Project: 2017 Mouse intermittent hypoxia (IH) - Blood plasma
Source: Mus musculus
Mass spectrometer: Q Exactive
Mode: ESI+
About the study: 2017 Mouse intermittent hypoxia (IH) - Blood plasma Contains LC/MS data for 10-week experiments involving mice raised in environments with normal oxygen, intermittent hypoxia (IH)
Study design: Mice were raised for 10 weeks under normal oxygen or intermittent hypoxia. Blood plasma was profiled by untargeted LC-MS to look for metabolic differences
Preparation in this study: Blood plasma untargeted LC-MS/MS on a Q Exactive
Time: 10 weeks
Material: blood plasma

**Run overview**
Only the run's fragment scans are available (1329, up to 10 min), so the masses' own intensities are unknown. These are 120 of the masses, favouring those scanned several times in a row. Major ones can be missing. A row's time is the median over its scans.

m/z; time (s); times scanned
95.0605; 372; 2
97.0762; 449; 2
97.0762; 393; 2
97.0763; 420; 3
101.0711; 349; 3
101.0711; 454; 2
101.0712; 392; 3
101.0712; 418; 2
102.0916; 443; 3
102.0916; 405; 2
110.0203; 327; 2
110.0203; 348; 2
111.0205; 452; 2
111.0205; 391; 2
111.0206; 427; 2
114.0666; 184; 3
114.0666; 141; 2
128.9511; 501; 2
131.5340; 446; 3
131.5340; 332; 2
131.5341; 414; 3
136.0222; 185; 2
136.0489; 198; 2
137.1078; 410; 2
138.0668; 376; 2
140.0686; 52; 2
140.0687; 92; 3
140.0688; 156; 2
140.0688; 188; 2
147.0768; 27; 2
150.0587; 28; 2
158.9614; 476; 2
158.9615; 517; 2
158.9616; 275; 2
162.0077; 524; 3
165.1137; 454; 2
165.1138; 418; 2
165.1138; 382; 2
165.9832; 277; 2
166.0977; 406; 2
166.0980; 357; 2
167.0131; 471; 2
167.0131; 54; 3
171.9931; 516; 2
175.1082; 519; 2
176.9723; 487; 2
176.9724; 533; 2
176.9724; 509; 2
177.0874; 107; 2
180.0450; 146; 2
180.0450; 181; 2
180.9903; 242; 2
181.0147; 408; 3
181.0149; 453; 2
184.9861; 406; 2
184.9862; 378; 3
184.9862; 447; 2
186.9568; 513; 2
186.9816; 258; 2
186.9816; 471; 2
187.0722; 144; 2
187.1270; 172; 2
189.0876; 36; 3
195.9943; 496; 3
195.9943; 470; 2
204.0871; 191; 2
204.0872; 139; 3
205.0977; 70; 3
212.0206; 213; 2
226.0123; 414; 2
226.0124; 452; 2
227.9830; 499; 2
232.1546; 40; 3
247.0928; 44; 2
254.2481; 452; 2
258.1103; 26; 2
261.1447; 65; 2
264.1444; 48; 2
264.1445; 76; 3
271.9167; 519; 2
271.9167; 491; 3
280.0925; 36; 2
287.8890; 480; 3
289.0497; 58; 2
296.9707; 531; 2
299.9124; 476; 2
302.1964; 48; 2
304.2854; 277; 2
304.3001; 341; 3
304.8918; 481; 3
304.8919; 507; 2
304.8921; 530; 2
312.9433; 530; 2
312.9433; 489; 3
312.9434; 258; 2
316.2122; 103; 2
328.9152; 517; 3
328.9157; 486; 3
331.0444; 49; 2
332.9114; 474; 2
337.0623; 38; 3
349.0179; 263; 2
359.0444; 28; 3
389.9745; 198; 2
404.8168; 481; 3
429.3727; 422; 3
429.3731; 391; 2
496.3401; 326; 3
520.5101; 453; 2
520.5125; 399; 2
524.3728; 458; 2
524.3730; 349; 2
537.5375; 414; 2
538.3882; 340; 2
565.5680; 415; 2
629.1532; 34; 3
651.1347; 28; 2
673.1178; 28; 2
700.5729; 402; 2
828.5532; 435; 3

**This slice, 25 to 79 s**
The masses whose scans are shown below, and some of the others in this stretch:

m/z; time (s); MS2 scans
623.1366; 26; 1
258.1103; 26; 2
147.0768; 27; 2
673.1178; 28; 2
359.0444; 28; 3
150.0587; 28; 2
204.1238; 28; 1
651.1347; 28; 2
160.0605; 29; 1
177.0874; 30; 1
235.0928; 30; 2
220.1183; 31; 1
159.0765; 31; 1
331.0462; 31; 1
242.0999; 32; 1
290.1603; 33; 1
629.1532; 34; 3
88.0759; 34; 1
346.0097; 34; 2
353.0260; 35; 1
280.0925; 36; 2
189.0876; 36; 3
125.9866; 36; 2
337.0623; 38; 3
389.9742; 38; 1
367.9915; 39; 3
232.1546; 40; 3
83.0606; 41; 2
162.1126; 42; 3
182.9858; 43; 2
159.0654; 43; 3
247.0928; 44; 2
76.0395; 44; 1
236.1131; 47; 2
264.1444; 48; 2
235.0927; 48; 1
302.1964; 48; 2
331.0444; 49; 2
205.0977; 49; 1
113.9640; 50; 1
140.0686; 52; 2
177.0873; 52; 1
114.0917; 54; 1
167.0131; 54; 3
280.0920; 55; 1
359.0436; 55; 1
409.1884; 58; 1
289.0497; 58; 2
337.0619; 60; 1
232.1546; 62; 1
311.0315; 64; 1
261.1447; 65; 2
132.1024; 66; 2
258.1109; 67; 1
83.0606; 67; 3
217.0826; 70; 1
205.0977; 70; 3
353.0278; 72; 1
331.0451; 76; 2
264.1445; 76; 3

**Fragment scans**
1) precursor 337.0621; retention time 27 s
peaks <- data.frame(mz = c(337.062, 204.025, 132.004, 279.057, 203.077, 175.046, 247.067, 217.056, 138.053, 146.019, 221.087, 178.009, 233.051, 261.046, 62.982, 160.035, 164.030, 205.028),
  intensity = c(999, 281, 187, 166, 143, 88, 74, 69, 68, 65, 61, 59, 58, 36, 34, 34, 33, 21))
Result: Formula candidates: C9H13N4O10+, score 0.09.

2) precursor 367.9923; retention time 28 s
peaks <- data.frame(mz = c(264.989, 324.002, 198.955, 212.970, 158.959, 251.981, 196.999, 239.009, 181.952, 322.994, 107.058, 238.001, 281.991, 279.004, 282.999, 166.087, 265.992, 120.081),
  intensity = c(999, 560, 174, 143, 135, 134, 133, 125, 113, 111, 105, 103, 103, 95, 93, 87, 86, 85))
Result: Probably not a sample metabolite as such: iron adduct ion, FeC9H14NO11+. A better scan would help confirm this.

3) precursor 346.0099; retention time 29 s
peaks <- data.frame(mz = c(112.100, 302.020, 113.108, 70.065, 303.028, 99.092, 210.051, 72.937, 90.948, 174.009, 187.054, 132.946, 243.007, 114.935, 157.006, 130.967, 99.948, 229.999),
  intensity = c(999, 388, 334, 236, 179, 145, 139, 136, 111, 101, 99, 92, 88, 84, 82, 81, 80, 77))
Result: Probably not a sample metabolite as such: iron adduct ion, FeC10H14N2O8+.

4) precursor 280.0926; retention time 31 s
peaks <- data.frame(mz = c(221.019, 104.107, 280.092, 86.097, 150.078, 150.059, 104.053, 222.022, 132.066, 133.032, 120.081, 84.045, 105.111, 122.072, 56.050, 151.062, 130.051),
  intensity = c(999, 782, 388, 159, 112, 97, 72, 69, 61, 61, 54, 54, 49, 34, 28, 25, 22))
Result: [M+Na]+ of C8H20NO6P; probably Glycero-3-phosphocholine, C[N+](C)(C)CCOP(=O)([O-])OCC(O)CO or a near isomer. Likely class: Glycerophospholipids.
Annotated peaks: 84.045 C4H6NO+ | 86.097 C5H12N+ | 104.107 C5H14NO+ | 120.081 C8H10N+ | 132.066 C5H10NO3+ | 221.019 C5H11NaO6P+ (loss of C3H9N) | 280.092 C8H20NNaO6P+ (precursor)
Candidates for C8H20NO6P [M+Na]+, with the chance of each: Glycero-3-phosphocholine, C[N+](C)(C)CCOP(=O)([O-])OCC(O)CO: 0.41 | beta-glycerylphosphocholine, C[N+](C)(C)CCOP(=O)([O-])OC(CO)CO: 0.05 | other: 0.54

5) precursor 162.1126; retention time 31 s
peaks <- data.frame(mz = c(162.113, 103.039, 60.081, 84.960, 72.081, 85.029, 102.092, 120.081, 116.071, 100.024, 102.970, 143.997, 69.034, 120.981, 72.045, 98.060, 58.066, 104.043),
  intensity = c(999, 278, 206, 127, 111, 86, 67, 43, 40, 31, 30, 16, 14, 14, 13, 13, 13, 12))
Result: Composition C7H16NO3+; not identified further.
Annotated peaks: 58.066 C3H8N+ | 60.081 C3H10N+ | 69.034 C4H5O+ | 72.045 C3H6NO+ (loss of C4H10O2) | 72.081 C4H10N+ (loss of C3H6O3) | 85.029 C4H5O2+ | 98.060 C5H8NO+ | 102.092 C5H12NO+ (loss of C2H4O2) | 103.039 C4H7O3+ (loss of C3H9N) | 116.071 C5H10NO2+ (loss of C2H6O) | 162.113 C7H16NO3+ (precursor)

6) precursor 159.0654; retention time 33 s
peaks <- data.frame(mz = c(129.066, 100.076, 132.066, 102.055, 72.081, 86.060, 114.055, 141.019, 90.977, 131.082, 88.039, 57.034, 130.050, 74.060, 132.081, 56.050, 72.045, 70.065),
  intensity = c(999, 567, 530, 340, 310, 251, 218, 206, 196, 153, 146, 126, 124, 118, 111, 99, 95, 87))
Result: Best ion formula, uncertain: C7H11O4+. This spectrum alone may not be enough to confirm it. Much of the strong signal is not assigned to this ion.

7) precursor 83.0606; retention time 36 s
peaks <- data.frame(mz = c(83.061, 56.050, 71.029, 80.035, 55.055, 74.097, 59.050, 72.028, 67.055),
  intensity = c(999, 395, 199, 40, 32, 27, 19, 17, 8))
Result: C4H7N2+; most likely C4H6N2 as [M+H]+. No structure assigned.
Annotated peaks: 56.050 C3H6N+ (loss of HCN) | 83.061 C4H7N2+ (precursor)
Candidates for C4H6N2 [M+H]+, with the chance of each: Fomepizole, Cc1cn[nH]c1: 0.35 | 4-methylimidazole, Cc1cnc[nH]1: 0.06 | other: 0.59

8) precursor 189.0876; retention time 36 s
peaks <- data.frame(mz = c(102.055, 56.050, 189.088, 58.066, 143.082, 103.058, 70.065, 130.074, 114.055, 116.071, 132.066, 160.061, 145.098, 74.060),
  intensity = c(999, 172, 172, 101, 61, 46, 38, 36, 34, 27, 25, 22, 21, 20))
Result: Composition C7H13N2O4+; not identified further. Likely class: Carboxylic acids and derivatives. Possibly formed in the source.
Annotated peaks: 56.050 C3H6N+ | 58.066 C3H8N+ | 102.055 C4H8NO2+ (loss of C3H5NO2) | 143.082 C6H11N2O2+ (loss of CH2O2) | 189.088 C7H13N2O4+ (precursor)

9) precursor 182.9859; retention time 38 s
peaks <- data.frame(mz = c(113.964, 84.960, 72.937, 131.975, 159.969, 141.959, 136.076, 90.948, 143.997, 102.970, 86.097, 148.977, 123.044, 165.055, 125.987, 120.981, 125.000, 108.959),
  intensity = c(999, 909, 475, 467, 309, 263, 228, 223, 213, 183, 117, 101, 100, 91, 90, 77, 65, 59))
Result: Likely inorganic or metal-containing ion.

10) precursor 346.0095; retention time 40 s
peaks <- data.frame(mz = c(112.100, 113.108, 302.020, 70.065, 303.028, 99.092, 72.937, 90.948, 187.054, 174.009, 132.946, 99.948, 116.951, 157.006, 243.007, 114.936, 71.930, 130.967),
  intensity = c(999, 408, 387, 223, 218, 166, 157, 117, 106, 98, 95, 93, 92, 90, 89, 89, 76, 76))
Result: Probably not a sample metabolite as such: iron adduct ion, FeC10H14N2O8+.

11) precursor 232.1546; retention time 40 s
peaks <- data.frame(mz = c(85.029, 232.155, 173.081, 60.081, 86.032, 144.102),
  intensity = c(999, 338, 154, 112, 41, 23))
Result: C11H21NO4, seen as [M+H]+: CAR 4:0. The spectrum gives chain length, not branching or attachment site. Class: acylcarnitine.
Annotated peaks: 60.081 C3H10N+ | 85.029 C4H5O2+ | 144.102 C7H14NO2+ (loss of C4H8O2) | 173.081 C8H13O4+ (loss of C3H9N) | 232.155 C11H22NO4+ (precursor)

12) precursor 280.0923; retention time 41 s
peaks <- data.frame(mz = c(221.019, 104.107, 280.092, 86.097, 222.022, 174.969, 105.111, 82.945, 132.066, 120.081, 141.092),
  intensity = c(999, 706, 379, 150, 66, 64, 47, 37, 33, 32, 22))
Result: Best structure, with high confidence: Glycero-3-phosphocholine, C[N+](C)(C)CCOP(=O)([O-])OCC(O)CO (C8H20NO6P, [M+Na]+). Likely class: Glycerophospholipids.
Annotated peaks: 86.097 C5H12N+ | 104.107 C5H14NO+ choline | 221.019 C5H11NaO6P+ from *CCOP(=O)([O-])OCC(O)CO | 280.092 C8H20NNaO6P+ (precursor)
Candidates for C8H20NO6P [M+Na]+, with the chance of each: Glycero-3-phosphocholine, C[N+](C)(C)CCOP(=O)([O-])OCC(O)CO: 0.96 | other: 0.04

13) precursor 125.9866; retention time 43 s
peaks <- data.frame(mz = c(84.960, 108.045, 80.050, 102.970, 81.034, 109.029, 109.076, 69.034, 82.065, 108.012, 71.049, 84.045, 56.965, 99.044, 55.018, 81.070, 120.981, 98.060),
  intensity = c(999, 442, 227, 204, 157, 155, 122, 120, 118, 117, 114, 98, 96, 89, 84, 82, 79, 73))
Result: No confident match or formula.

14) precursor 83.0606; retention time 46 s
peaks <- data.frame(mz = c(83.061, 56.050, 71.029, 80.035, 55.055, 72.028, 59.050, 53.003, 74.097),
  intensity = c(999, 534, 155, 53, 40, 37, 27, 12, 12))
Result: C4H7N2+; most likely C4H6N2 as [M+H]+. No structure assigned.
Annotated peaks: 56.050 C3H6N+ (loss of HCN) | 83.061 C4H7N2+ (precursor)
Candidates for C4H6N2 [M+H]+, with the chance of each: Fomepizole, Cc1cn[nH]c1: 0.35 | 4-methylimidazole, Cc1cnc[nH]1: 0.06 | other: 0.59

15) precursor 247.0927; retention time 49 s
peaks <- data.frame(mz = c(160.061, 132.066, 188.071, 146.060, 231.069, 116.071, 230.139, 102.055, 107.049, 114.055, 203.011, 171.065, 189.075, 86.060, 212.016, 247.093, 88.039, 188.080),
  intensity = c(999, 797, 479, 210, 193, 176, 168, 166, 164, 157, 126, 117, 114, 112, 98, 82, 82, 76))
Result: Composition C9H15N2O6+; not identified further. Likely class: Carboxylic acids and derivatives.
Annotated peaks: 86.060 C4H8NO+ | 88.039 C3H6NO2+ | 102.055 C4H8NO2+ | 107.049 C7H7O+ | 114.055 C5H8NO2+ | 116.071 C5H10NO2+ | 132.066 C5H10NO3+ | 160.061 C6H10NO4+ (loss of C3H5NO2) | 171.065 C8H11O4+ (loss of CH4N2O2) | 247.093 C9H15N2O6+ (precursor)

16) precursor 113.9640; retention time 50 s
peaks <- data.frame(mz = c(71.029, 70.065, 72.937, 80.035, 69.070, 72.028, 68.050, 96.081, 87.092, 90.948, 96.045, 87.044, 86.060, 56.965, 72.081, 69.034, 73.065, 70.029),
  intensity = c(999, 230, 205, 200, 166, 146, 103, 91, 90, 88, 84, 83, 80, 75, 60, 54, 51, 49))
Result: Unassigned.

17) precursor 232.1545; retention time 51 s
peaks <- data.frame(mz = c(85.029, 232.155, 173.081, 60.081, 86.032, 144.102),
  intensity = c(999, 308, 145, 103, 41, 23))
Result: Lipid CAR 4:0 (C11H21NO4, [M+H]+), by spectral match.
Annotated peaks: 60.081 C3H10N+ | 85.029 C4H5O2+ | 144.102 C7H14NO2+ (loss of C4H8O2) | 173.081 C8H13O4+ (loss of C3H9N) | 232.155 C11H22NO4+ (precursor)

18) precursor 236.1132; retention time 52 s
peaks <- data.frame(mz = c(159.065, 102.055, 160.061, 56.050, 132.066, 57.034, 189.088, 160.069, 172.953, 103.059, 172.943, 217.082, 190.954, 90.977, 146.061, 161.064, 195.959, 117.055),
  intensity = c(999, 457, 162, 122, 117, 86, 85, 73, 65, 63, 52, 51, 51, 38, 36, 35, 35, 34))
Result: Composition C9H18NO6+; not identified further.
Annotated peaks: 57.034 C3H5O+ | 159.065 C7H11O4+ (loss of C2H7NO2) | 160.061 C6H10NO4+ (loss of C3H8O2)

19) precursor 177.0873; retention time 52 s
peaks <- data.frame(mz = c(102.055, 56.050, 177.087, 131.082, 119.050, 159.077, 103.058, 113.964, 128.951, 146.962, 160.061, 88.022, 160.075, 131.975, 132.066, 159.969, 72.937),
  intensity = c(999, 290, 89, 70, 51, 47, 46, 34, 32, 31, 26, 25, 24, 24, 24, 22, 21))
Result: C6H13N2O4+; most likely C6H12N2O4 as [M+H]+. No structure assigned. Likely class: Carboxylic acids and derivatives.
Annotated peaks: 56.050 C3H6N+ | 102.055 C4H8NO2+ (loss of C2H5NO2) | 131.082 C5H11N2O2+ (loss of CH2O2) | 159.077 C6H11N2O3+ (loss of H2O) | 177.087 C6H13N2O4+ (precursor)
Candidates for C6H12N2O4 [M+H]+, with the chance of each: Ethylenediaminediacetic acid, O=C(O)CNCCNCC(=O)O: 0.41 | 2-[2-aminoethyl(carboxymethyl)amino]acetic acid, NCCN(CC(=O)O)CC(=O)O: 0.11 | other: 0.48

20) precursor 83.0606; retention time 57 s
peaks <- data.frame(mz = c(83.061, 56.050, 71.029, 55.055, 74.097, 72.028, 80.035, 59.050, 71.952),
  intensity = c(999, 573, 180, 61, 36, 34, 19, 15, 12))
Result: C4H7N2+; most likely C4H6N2 as [M+H]+. No structure assigned.
Annotated peaks: 56.050 C3H6N+ (loss of HCN) | 83.061 C4H7N2+ (precursor)
Candidates for C4H6N2 [M+H]+, with the chance of each: Fomepizole, Cc1cn[nH]c1: 0.35 | 4-methylimidazole, Cc1cnc[nH]1: 0.06 | other: 0.59

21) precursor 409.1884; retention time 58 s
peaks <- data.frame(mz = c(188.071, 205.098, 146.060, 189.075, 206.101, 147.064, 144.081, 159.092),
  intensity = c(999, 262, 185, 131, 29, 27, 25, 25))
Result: Composition C22H25N4O4+; not identified further. Likely class: Indoles and derivatives.
Annotated peaks: 146.060 C9H8NO+ | 188.071 C11H10NO2+ | 205.098 C11H13N2O2+

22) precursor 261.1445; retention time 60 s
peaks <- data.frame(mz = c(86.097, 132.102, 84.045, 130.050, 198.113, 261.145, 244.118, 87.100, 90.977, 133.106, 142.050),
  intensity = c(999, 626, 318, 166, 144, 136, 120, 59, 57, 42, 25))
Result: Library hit: gamma-Glutamylleucine; C11H20N2O5; [M+H]+; CC(C)CC(N=C(O)CCC(N)C(=O)O)C(=O)O. Regioisomers cannot be ruled out by MS2.
Annotated peaks: 84.045 C4H6NO+ | 86.097 C5H12N+ | 130.050 C5H8NO3+ | 132.102 C6H14NO2+ | 142.050 C6H8NO3+ | 198.113 C10H16NO3+ (loss of CH5NO2) | 244.118 C11H18NO5+ (loss of NH3) | 261.145 C11H21N2O5+ (precursor)

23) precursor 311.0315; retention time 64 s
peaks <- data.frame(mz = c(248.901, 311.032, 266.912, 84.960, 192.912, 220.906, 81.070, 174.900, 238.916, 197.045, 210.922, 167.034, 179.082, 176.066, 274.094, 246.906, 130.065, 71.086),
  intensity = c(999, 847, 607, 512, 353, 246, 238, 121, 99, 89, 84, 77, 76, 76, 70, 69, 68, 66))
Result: Likely inorganic or metal-containing ion.

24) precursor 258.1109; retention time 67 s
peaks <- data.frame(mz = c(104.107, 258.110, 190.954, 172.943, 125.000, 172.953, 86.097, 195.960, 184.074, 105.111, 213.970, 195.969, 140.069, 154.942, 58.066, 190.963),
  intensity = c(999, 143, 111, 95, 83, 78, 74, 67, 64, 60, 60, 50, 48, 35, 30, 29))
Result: Composition C8H21NO6P+; not identified further. Likely class: Glycerophospholipids.
Annotated peaks: 86.097 C5H12N+ | 104.107 C5H14NO+ | 125.000 C2H6O4P+ | 184.074 C5H15NO4P+ (loss of C3H6O2) | 258.110 C8H21NO6P+ (precursor)

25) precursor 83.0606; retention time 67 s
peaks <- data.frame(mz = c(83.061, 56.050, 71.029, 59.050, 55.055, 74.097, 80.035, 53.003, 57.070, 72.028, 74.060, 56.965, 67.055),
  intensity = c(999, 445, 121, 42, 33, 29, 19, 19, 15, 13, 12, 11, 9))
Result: C4H7N2+; most likely C4H6N2 as [M+H]+. No structure assigned.
Annotated peaks: 56.050 C3H6N+ (loss of HCN) | 83.061 C4H7N2+ (precursor)
Candidates for C4H6N2 [M+H]+, with the chance of each: Fomepizole, Cc1cn[nH]c1: 0.35 | 4-methylimidazole, Cc1cnc[nH]1: 0.06 | other: 0.59

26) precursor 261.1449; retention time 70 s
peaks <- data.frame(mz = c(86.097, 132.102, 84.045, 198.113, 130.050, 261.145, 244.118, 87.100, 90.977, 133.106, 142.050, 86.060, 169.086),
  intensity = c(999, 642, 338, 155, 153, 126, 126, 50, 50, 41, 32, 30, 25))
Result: C11H20N2O5, seen as [M+H]+. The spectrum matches gamma-Glutamylleucine, CC(C)CC(N=C(O)CCC(N)C(=O)O)C(=O)O (MSI level 2). Isomers are not excluded. Class: Carboxylic acids and derivatives.
Annotated peaks: 84.045 C4H6NO+ | 86.060 C4H8NO+ | 86.097 C5H12N+ | 130.050 C5H8NO3+ | 132.102 C6H14NO2+ | 142.050 C6H8NO3+ | 169.086 C9H13O3+ (loss of C2H8N2O2) | 198.113 C10H16NO3+ (loss of CH5NO2) | 244.118 C11H18NO5+ (loss of NH3) | 261.145 C11H21N2O5+ (precursor)

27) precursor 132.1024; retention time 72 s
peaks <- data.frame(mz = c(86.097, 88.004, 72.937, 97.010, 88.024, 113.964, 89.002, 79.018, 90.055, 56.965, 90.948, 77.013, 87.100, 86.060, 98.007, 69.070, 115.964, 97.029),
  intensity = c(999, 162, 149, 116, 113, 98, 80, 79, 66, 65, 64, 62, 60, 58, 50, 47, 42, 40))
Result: C6H14NO2+; most likely C6H13NO2 as [M+H]+. No structure assigned. Likely class: Carboxylic acids and derivatives.
Annotated peaks: 69.070 C5H9+ (loss of CH5NO2) | 86.060 C4H8NO+ (loss of C2H6O) | 86.097 C5H12N+ (loss of CH2O2) | 90.055 C3H8NO2+ (loss of C3H6)
Candidates for C6H13NO2 [M+H]+, with the chance of each: Leucine, CC(C)CC(N)C(=O)O: 0.13 | Isoleucine, CCC(C)C(N)C(=O)O: 0.06 | Norleucine, CCCCC(N)C(=O)O: 0.04 | other: 0.77

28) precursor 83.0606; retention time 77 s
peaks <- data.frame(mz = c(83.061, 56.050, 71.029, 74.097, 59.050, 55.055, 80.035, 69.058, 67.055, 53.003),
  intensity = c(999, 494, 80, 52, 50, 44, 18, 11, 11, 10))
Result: C4H7N2+; most likely C4H6N2 as [M+H]+. No structure assigned.
Annotated peaks: 56.050 C3H6N+ (loss of HCN) | 83.061 C4H7N2+ (precursor)
Candidates for C4H6N2 [M+H]+, with the chance of each: Fomepizole, Cc1cn[nH]c1: 0.35 | 4-methylimidazole, Cc1cnc[nH]1: 0.06 | other: 0.59

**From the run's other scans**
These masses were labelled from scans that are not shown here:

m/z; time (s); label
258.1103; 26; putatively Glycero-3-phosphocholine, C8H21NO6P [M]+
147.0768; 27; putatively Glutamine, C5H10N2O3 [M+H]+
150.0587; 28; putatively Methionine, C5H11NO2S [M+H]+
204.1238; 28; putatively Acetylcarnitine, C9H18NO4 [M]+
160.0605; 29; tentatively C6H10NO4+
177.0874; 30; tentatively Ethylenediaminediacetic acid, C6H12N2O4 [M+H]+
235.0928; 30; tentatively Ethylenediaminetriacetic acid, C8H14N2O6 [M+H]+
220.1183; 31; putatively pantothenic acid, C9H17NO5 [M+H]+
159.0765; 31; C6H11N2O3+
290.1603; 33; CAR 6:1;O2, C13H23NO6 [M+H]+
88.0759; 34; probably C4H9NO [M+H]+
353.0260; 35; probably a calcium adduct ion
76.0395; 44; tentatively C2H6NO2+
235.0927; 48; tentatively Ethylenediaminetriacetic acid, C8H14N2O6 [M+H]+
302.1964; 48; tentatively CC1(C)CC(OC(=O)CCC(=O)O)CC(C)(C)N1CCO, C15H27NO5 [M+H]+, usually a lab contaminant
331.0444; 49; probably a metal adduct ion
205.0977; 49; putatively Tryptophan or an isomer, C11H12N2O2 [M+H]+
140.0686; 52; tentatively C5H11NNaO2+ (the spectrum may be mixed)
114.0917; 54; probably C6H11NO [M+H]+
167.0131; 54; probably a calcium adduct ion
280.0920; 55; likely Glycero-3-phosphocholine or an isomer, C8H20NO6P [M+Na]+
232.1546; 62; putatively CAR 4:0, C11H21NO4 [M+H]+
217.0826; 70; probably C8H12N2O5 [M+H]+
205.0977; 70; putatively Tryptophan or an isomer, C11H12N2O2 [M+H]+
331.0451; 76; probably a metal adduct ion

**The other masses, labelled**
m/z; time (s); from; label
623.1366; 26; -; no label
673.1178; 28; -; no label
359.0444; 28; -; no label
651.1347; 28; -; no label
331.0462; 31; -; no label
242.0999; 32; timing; probably [M+Na]+ of the molecule that gives 220.1183 (putatively pantothenic acid)
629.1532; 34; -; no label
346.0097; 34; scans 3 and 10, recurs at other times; probably an iron adduct ion (perhaps background, or a peak's tail)
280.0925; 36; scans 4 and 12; likely Glycero-3-phosphocholine or an isomer, C8H20NO6P [M+Na]+
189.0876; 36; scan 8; C7H13N2O4+
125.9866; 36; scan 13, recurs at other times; no label (perhaps background, or a peak's tail)
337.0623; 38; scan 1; no label
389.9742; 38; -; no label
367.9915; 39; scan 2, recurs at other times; probably an iron adduct ion (perhaps background, or a peak's tail)
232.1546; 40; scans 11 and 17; putatively CAR 4:0, C11H21NO4 [M+H]+
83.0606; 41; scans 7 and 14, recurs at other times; probably C4H6N2 [M+H]+ (perhaps background, or a peak's tail)
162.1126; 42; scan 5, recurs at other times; C7H16NO3+ (perhaps background, or a peak's tail)
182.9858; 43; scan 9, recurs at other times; probably an inorganic or metal-containing ion (perhaps background, or a peak's tail)
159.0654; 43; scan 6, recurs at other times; tentatively C7H11O4+ (the spectrum may be mixed) (perhaps background, or a peak's tail)
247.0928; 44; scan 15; C9H15N2O6+
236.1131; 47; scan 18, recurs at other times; C9H18NO6+ (perhaps background, or a peak's tail)
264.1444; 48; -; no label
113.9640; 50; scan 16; no label
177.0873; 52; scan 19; probably C6H12N2O4 [M+H]+
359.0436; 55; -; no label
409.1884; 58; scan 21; C22H25N4O4+
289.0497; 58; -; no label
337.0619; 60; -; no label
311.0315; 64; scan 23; probably an inorganic or metal-containing ion
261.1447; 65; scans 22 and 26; putatively gamma-Glutamylleucine or an isomer, C11H20N2O5 [M+H]+
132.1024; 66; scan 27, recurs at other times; probably C6H13NO2 [M+H]+ (perhaps background, or a peak's tail)
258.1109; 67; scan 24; C8H21NO6P+
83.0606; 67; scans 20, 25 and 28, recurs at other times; probably C4H6N2 [M+H]+ (perhaps background, or a peak's tail)
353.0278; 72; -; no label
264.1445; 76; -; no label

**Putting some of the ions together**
- At 31 s, 2 masses probably come from one molecule, putatively pantothenic acid (C9H17NO5): 220.1183 [M+H]+ and 242.0999 [M+Na]+.